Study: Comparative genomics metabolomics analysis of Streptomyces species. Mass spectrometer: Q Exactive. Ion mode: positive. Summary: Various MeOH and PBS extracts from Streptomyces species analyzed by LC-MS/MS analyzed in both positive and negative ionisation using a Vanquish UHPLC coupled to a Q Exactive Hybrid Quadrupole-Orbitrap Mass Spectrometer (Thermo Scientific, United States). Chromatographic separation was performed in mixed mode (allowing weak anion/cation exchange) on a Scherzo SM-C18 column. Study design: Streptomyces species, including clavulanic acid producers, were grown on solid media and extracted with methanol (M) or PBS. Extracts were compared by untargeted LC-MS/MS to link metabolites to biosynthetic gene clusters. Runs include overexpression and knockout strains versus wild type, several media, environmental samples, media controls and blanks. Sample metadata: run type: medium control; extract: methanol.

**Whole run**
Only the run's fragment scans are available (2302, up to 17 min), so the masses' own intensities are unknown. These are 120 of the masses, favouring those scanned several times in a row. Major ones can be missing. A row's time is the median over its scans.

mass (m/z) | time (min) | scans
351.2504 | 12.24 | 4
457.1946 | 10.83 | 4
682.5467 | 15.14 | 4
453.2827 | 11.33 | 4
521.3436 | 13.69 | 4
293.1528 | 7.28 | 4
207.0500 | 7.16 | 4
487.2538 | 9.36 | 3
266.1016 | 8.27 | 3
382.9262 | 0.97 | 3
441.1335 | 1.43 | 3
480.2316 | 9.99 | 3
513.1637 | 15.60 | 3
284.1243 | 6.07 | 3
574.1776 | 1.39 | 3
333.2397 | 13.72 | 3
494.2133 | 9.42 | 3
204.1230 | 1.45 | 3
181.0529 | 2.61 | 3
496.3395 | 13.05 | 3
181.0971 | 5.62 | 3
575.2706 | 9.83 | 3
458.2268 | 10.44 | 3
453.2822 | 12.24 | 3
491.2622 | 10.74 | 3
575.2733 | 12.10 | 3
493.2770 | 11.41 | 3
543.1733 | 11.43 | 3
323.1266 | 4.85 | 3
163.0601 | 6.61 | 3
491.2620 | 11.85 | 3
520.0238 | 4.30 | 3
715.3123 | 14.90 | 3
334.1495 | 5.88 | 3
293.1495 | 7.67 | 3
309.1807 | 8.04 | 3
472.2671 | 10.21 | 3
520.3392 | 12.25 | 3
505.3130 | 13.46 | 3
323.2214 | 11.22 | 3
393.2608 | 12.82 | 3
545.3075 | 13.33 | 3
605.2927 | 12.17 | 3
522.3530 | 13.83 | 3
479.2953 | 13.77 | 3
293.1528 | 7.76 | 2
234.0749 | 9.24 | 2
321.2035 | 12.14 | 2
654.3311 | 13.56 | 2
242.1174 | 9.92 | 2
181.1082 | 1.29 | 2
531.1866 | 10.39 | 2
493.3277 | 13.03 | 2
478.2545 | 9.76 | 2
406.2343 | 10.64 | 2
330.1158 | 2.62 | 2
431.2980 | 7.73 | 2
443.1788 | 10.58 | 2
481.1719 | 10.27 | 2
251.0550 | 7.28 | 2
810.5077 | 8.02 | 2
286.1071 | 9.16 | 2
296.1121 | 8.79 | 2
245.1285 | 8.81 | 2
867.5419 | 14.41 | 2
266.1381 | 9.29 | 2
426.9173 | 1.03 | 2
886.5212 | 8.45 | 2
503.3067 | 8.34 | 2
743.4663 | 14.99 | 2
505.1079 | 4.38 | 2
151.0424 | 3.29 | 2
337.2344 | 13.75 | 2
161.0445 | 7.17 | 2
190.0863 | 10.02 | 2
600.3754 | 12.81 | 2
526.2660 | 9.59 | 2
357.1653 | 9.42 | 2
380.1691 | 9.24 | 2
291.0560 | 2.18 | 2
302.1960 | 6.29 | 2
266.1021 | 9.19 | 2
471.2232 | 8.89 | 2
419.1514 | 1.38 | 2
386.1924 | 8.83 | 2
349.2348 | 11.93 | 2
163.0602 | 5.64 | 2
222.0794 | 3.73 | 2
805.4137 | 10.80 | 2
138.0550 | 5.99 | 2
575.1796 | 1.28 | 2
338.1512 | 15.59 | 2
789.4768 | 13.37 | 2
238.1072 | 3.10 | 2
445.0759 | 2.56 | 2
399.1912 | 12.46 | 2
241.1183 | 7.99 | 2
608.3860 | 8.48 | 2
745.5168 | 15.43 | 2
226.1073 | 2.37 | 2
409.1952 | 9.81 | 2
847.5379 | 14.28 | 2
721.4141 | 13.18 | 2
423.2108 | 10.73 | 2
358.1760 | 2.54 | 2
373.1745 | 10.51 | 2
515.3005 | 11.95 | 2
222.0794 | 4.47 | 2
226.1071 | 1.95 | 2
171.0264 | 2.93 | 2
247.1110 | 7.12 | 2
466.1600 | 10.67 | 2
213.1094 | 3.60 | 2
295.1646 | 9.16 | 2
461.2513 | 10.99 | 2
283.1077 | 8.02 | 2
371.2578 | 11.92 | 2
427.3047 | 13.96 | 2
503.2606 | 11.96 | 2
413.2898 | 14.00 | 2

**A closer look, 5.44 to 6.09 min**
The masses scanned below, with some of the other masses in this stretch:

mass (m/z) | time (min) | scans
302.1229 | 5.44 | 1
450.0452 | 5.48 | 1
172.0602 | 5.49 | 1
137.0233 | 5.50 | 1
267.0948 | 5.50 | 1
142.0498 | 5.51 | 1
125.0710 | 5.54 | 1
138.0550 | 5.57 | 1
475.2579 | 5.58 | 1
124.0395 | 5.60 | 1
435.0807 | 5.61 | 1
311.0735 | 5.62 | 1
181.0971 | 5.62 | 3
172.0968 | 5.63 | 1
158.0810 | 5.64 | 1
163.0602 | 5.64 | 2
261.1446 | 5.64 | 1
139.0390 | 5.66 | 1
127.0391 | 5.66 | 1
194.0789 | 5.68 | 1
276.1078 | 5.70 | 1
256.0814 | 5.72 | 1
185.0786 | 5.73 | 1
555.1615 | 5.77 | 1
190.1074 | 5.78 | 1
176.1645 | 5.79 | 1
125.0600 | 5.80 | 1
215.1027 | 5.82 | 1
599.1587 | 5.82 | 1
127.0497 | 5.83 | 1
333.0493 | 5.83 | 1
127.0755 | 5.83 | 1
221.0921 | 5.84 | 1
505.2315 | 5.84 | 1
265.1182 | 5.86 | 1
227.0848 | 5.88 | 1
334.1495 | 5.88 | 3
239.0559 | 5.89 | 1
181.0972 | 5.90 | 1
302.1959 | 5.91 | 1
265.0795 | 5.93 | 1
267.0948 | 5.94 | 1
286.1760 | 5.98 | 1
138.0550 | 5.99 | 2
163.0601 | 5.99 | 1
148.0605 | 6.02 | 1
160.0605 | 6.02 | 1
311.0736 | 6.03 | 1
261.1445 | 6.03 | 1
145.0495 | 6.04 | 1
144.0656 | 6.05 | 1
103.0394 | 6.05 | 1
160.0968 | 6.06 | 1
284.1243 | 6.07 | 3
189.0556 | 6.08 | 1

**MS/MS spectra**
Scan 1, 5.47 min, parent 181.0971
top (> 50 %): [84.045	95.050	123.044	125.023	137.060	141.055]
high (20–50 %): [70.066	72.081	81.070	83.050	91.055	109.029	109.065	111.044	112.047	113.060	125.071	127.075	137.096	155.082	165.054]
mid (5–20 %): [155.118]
Best ion formula, uncertain: C9H13N2O2+. Confidence 0.79.
Fragment ions:
70.066 = C4H8N+
72.081 = C4H10N+
81.070 = C6H9+
83.050 = C5H7O+
84.045 = C4H6NO+
91.055 = C7H7+
95.050 = C6H7O+
109.029 = C6H5O2+
109.065 = C7H9O+
111.044 = C6H7O2+
113.060 = C6H9O2+
123.044 = C7H7O2+
125.071 = C6H9N2O+
127.075 = C7H11O2+
137.060 = C8H9O2+
155.082 = C7H11N2O2+

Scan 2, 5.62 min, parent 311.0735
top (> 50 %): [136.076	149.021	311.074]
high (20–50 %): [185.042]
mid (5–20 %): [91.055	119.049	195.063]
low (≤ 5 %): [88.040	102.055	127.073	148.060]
Ion C12H16NaO8+, likely [M+Na]+ of C12H16O8; structure open. Confidence 0.95.
Fragment ions:
91.055 = C7H7+
119.049 = C8H7O+
127.073 = C5H12NaO2+
149.021 = C6H6NaO3+
185.042 = C6H10NaO5+
195.063 = C8H12NaO4+
311.074 = precursor
Possible structures for C12H16O8 [M+Na]+ (probability):
Glucosylisomaltol, CC(=O)c1occc1OC1OC(CO)C(O)C(O)C1O, p=10%
Cc1occc(=O)c1OC1OC(CO)C(O)C(O)C1O, p=9%
other, p=81%

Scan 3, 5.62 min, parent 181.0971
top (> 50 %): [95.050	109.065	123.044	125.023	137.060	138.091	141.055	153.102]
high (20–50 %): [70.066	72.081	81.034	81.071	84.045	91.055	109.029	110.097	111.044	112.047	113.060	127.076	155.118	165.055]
Best ion formula, uncertain: C9H13N2O2+. Confidence 0.79.
Fragment ions:
70.066 = C4H8N+
72.081 = C4H10N+
81.034 = C5H5O+
81.071 = C6H9+
84.045 = C4H6NO+
91.055 = C7H7+
95.050 = C6H7O+
109.029 = C6H5O2+
109.065 = C7H9O+
110.097 = C7H12N+
111.044 = C6H7O2+
113.060 = C6H9O2+
123.044 = C7H7O2+
127.076 = C7H11O2+
137.060 = C8H9O2+
138.091 = C8H12NO+
153.102 = C8H13N2O+

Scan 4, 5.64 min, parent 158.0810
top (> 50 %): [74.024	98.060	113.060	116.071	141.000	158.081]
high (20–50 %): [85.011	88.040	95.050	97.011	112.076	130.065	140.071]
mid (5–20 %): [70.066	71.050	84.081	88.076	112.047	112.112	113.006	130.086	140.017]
The ion is C7H12NO3+. Confidence 0.98.
Fragment ions:
70.066 = C4H8N+
71.050 = C4H7O+
74.024 = C2H4NO2+
84.081 = C5H10N+
88.040 = C3H6NO2+
88.076 = C4H10NO+
95.050 = C6H7O+
98.060 = C5H8NO+
112.076 = C6H10NO+
113.060 = C6H9O2+
116.071 = C5H10NO2+
130.086 = C6H12NO2+
140.071 = C7H10NO2+
158.081 = precursor

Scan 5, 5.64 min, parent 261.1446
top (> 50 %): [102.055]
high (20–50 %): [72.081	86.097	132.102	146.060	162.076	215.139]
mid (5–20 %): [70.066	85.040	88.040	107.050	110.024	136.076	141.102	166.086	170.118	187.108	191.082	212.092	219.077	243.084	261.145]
Ion C11H21N2O5+, likely [M+H]+ of C11H20N2O5; structure open. Confidence 0.99. Class: Carboxylic acids and derivatives.
Fragment ions:
70.066 = C4H8N+
72.081 = C4H10N+
85.040 = C3H5N2O+
86.097 = C5H12N+
88.040 = C3H6NO2+
102.055 = C4H8NO2+
107.050 = C7H7O+
110.024 = C5H4NO2+
132.102 = C6H14NO2+
136.076 = C8H10NO+
141.102 = C7H13N2O+
146.060 = C9H8NO+
162.076 = C6H12NO4+
166.086 = C9H12NO2+
170.118 = C9H16NO2+
187.108 = C8H15N2O3+
191.082 = C10H11N2O2+
212.092 = C10H14NO4+
215.139 = C10H19N2O3+
261.145 = precursor
Possible structures for C11H20N2O5 [M+H]+ (probability):
COC(=O)CC(N)C(=O)NC(CC(C)C)C(=O)O (in silico), p=11%
CCC(C)C(NC(=O)C(N)CC(=O)OC)C(=O)O (in silico), p=4%
other, p=85%

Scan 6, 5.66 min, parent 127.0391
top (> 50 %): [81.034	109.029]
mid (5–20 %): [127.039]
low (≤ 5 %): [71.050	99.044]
The ion is C6H7O3+. Confidence 1.00.
Fragment ions:
81.034 = C5H5O+
109.029 = C6H5O2+
127.039 = precursor

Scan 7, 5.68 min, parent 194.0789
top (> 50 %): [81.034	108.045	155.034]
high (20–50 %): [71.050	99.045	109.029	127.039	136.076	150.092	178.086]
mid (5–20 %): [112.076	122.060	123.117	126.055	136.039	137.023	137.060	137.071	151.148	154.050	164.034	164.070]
Best ion formula, uncertain: C8H13NNaO3+. Another ion of the same compound would help confirm this. Confidence 0.87.
Fragment ions:
71.050 = C4H7O+
81.034 = C5H5O+
99.045 = C5H7O2+
108.045 = C6H6NO+
109.029 = C6H5O2+
112.076 = C6H10NO+
122.060 = C7H8NO+
126.055 = C6H8NO2+
127.039 = C6H7O3+
136.076 = C8H10NO+
137.060 = C8H9O2+

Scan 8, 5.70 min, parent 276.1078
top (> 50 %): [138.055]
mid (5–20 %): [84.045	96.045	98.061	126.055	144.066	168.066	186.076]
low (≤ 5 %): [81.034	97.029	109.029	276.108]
The ion is C11H18NO7+. Confidence 1.00. Class: Organooxygen compounds.
Fragment ions:
84.045 = C4H6NO+
96.045 = C5H6NO+
98.061 = C5H8NO+
126.055 = C6H8NO2+
138.055 = C7H8NO2+
144.066 = C6H10NO3+
168.066 = C8H10NO3+
186.076 = C8H12NO4+
276.108 = precursor

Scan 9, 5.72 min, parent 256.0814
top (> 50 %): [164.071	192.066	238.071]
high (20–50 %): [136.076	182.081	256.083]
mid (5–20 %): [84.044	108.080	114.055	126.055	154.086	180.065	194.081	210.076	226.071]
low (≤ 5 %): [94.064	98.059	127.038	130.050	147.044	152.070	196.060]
The ion is C11H14NO6+. Confidence 0.99. Class: Carboxylic acids and derivatives.
Fragment ions:
84.044 = C4H6NO+
94.064 = C6H8N+
114.055 = C5H8NO2+
126.055 = C6H8NO2+
130.050 = C5H8NO3+
136.076 = C8H10NO+
154.086 = C8H12NO2+
164.071 = C9H10NO2+
180.065 = C9H10NO3+
182.081 = C9H12NO3+
192.066 = C10H10NO3+
194.081 = C10H12NO3+
210.076 = C10H12NO4+
226.071 = C10H12NO5+
238.071 = C11H12NO5+
256.083 = precursor

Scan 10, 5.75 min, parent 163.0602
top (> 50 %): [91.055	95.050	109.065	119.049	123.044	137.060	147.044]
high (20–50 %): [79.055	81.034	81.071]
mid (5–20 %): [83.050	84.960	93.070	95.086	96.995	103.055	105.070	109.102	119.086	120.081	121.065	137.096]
Best ion formula, uncertain: C6H11O5+. A better scan would help confirm this. Much of the strong signal is not assigned to this ion.

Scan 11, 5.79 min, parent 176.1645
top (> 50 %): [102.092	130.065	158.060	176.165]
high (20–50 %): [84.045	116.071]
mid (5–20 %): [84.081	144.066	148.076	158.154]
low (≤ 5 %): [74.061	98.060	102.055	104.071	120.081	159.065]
The ion is C9H22NO2+.

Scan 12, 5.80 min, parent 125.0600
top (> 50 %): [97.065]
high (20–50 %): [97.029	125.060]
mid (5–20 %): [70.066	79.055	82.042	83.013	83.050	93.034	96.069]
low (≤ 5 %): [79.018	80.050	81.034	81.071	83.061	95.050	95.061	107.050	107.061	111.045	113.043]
The ion is C7H9O2+. Confidence 1.00.
Fragment ions:
79.055 = C6H7+
83.013 = C4H3O2+
83.050 = C5H7O+
93.034 = C6H5O+
95.050 = C6H7O+
97.029 = C5H5O2+
97.065 = C6H9O+
107.050 = C7H7O+
125.060 = precursor

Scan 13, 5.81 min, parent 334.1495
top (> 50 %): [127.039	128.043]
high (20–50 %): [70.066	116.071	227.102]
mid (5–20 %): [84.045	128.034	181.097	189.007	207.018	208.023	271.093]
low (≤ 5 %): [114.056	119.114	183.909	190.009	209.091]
Small ions: 128.034 C5H6NO3+, 127.039 C6H7O3+, 116.071 C5H10NO2+.

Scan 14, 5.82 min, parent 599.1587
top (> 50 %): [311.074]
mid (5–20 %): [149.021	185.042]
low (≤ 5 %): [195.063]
The ion is C24H32NaO16+. Confidence 0.98.
Fragment ions:
149.021 = C6H6NaO3+
185.042 = C6H10NaO5+
311.074 = C12H16NaO8+

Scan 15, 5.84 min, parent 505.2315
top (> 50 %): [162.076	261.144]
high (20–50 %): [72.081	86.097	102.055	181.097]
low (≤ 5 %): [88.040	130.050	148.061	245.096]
Small ions: 162.076 C6H12NO4+, 102.055 C4H8NO2+, 86.097 C5H12N+. Often a marker: 86.097 (leucine or isoleucine immonium); isomers are possible.

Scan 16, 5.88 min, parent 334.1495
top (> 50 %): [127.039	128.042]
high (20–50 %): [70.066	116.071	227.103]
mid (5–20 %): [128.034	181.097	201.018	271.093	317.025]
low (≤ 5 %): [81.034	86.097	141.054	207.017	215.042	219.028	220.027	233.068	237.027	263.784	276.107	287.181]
Small ions: 128.034 C5H6NO3+, 127.039 C6H7O3+, 116.071 C5H10NO2+.

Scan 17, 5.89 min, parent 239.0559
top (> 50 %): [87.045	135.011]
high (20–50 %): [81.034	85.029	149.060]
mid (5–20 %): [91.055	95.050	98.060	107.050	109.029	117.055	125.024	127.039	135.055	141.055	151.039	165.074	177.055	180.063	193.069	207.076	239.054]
Small ions: 141.055 C7H9O3+, 135.055 C7H7N2O+, 127.039 C6H7O3+, 125.024 C6H5O3+, 117.055 C5H9O3+, 109.029 C6H5O2+, 107.050 C7H7O+, 95.050 C6H7O+, 91.055 C7H7+, 87.045 C4H7O2+.

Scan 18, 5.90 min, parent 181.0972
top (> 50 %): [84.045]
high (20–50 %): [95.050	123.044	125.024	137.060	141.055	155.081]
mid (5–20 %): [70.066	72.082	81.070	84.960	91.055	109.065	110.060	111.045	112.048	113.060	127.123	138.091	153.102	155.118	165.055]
Best ion formula, uncertain: C9H13N2O2+. Confidence 0.79.
Fragment ions:
70.066 = C4H8N+
72.082 = C4H10N+
81.070 = C6H9+
84.045 = C4H6NO+
91.055 = C7H7+
95.050 = C6H7O+
109.065 = C7H9O+
110.060 = C6H8NO+
111.045 = C6H7O2+
113.060 = C6H9O2+
123.044 = C7H7O2+
137.060 = C8H9O2+
138.091 = C8H12NO+
153.102 = C8H13N2O+
155.081 = C7H11N2O2+

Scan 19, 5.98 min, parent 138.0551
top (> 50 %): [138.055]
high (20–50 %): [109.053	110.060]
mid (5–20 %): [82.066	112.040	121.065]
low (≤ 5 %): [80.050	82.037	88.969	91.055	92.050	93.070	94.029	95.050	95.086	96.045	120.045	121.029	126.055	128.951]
The ion is C7H8NO2+. Confidence 1.00.
Fragment ions:
80.050 = C5H6N+
82.066 = C5H8N+
95.050 = C6H7O+
96.045 = C5H6NO+
109.053 = C6H7NO+•
110.060 = C6H8NO+
112.040 = C5H6NO2+
120.045 = C7H6NO+
121.029 = C7H5O2+
138.055 = precursor

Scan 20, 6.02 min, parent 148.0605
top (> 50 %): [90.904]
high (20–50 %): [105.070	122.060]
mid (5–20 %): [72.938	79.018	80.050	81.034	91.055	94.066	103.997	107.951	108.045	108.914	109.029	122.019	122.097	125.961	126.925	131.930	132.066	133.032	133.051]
Best ion formula, uncertain: C5H10NO4+. Much of the strong signal is not assigned to this ion.

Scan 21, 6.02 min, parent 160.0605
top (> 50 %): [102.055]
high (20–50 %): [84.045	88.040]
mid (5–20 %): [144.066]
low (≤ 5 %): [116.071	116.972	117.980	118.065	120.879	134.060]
Ion C6H10NO4+, likely [M+H]+ of C6H9NO4; structure open. Confidence 0.98.
Fragment ions:
84.045 = C4H6NO+
88.040 = C3H6NO2+
102.055 = C4H8NO2+
116.071 = C5H10NO2+

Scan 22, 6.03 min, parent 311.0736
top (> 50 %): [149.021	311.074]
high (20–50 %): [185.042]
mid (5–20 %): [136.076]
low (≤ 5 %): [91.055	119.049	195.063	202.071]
Ion C12H16NaO8+, likely [M+Na]+ of C12H16O8; structure open. Confidence 0.99.
Fragment ions:
149.021 = C6H6NaO3+
185.042 = C6H10NaO5+
311.074 = precursor
Possible structures for C12H16O8 [M+Na]+ (probability):
Glucosylisomaltol, CC(=O)c1occc1OC1OC(CO)C(O)C(O)C1O, p=10%
Cc1occc(=O)c1OC1OC(CO)C(O)C(O)C1O, p=9%
other, p=81%

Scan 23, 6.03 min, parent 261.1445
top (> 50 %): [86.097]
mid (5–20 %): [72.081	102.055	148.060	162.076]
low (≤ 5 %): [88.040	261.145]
Ion C11H21N2O5+, likely [M+H]+ of C11H20N2O5; structure open. Confidence 0.96. Class: Carboxylic acids and derivatives.
Fragment ions:
72.081 = C4H10N+
86.097 = C5H12N+
102.055 = C4H8NO2+
148.060 = C5H10NO4+
162.076 = C6H12NO4+
261.145 = precursor

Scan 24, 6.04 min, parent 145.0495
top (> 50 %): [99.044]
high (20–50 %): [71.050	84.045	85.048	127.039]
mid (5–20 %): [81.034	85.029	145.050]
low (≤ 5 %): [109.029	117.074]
The ion is C6H9O4+. Confidence 1.00.
Fragment ions:
71.050 = C4H7O+
81.034 = C5H5O+
85.029 = C4H5O2+
99.044 = C5H7O2+
127.039 = C6H7O3+
145.050 = precursor

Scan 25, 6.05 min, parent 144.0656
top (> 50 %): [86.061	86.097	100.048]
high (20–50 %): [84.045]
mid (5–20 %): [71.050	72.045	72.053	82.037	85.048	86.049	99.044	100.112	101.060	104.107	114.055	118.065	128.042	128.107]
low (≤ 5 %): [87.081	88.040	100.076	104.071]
The ion is C6H10NO3+. A better scan would help confirm this. Much of the strong signal is not assigned to this ion.

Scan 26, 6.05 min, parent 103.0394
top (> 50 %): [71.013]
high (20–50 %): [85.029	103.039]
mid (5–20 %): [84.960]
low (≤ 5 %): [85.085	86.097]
Ion C4H7O3+, likely [M+H]+ of C4H6O3; structure open. Confidence 0.90.
Fragment ions:
71.013 = C3H3O2+
85.029 = C4H5O2+
103.039 = precursor
Possible structures for C4H6O3 [M+H]+ (probability):
Methyl 3-oxopropanoate, COC(=O)CC=O, p=10%
Acetoacetic acid, CC(=O)CC(=O)O, p=3%
other, p=87%

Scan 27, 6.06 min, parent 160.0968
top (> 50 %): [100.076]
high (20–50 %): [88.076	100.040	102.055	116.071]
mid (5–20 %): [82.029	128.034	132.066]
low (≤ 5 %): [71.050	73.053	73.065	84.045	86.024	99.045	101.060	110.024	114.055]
Ion C7H14NO3+, likely [M+H]+ of C7H13NO3; structure open. Confidence 0.85.
Fragment ions:
82.029 = C4H4NO+
88.076 = C4H10NO+
99.045 = C5H7O2+
100.040 = C4H6NO2+
100.076 = C5H10NO+
102.055 = C4H8NO2+
114.055 = C5H8NO2+
116.071 = C5H10NO2+
132.066 = C5H10NO3+

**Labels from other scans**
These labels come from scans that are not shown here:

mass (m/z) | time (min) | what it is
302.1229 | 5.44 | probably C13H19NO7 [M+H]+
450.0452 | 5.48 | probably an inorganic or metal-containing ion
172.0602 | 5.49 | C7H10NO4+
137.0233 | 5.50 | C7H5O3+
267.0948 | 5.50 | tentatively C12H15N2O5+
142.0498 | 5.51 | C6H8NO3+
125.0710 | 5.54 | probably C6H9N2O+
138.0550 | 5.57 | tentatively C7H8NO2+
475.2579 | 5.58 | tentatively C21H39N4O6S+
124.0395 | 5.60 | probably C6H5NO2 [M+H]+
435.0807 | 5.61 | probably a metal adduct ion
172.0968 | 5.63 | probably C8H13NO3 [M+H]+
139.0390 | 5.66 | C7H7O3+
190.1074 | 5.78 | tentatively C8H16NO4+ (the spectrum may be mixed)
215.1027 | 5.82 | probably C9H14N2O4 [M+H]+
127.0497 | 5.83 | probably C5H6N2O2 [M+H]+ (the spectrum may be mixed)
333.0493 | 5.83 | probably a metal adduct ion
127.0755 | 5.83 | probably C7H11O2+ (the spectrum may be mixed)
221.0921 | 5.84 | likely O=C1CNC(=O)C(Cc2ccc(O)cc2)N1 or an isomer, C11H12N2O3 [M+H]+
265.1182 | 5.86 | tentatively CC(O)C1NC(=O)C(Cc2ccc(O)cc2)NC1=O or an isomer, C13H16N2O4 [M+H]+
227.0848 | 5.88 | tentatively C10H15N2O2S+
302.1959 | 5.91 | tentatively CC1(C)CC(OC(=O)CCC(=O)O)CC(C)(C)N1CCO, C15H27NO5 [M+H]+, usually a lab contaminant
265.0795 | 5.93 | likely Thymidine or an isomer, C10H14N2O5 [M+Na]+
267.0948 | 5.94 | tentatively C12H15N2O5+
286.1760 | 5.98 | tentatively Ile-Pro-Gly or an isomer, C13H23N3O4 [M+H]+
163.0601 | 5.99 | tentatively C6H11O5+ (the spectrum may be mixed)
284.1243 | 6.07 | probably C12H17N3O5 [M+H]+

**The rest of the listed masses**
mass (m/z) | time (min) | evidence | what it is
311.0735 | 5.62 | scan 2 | probably C12H16O8 [M+Na]+
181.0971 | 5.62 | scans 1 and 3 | tentatively C9H13N2O2+
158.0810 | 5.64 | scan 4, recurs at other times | C7H12NO3+ (perhaps background, or a peak's tail)
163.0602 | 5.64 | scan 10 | tentatively C6H11O5+ (the spectrum may be mixed)
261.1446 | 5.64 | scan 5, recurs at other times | probably C11H20N2O5 [M+H]+ (perhaps background, or a peak's tail)
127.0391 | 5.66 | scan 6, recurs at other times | C6H7O3+ (perhaps background, or a peak's tail)
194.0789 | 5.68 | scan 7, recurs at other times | tentatively C8H13NNaO3+ (perhaps background, or a peak's tail)
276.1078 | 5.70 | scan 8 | C11H18NO7+
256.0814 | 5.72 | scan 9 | C11H14NO6+
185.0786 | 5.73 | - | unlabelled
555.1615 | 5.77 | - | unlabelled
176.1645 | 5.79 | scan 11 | probably C9H22NO2+
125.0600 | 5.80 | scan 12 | C7H9O2+
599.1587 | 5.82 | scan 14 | C24H32NaO16+
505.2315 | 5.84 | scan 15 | unlabelled
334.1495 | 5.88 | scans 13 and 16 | unlabelled
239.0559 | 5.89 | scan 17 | unlabelled
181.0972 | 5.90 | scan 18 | tentatively C9H13N2O2+
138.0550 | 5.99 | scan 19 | C7H8NO2+
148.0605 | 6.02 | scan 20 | tentatively C5H10NO4+ (the spectrum may be mixed)
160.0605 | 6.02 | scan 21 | probably C6H9NO4 [M+H]+
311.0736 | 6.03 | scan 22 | probably C12H16O8 [M+Na]+
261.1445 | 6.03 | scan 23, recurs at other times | probably C11H20N2O5 [M+H]+ (perhaps background, or a peak's tail)
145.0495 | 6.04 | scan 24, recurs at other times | C6H9O4+ (perhaps background, or a peak's tail)
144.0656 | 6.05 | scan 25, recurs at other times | probably C6H10NO3+ (the spectrum may be mixed) (perhaps background, or a peak's tail)
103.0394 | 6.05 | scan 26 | probably C4H6O3 [M+H]+
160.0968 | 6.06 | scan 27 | probably C7H13NO3 [M+H]+
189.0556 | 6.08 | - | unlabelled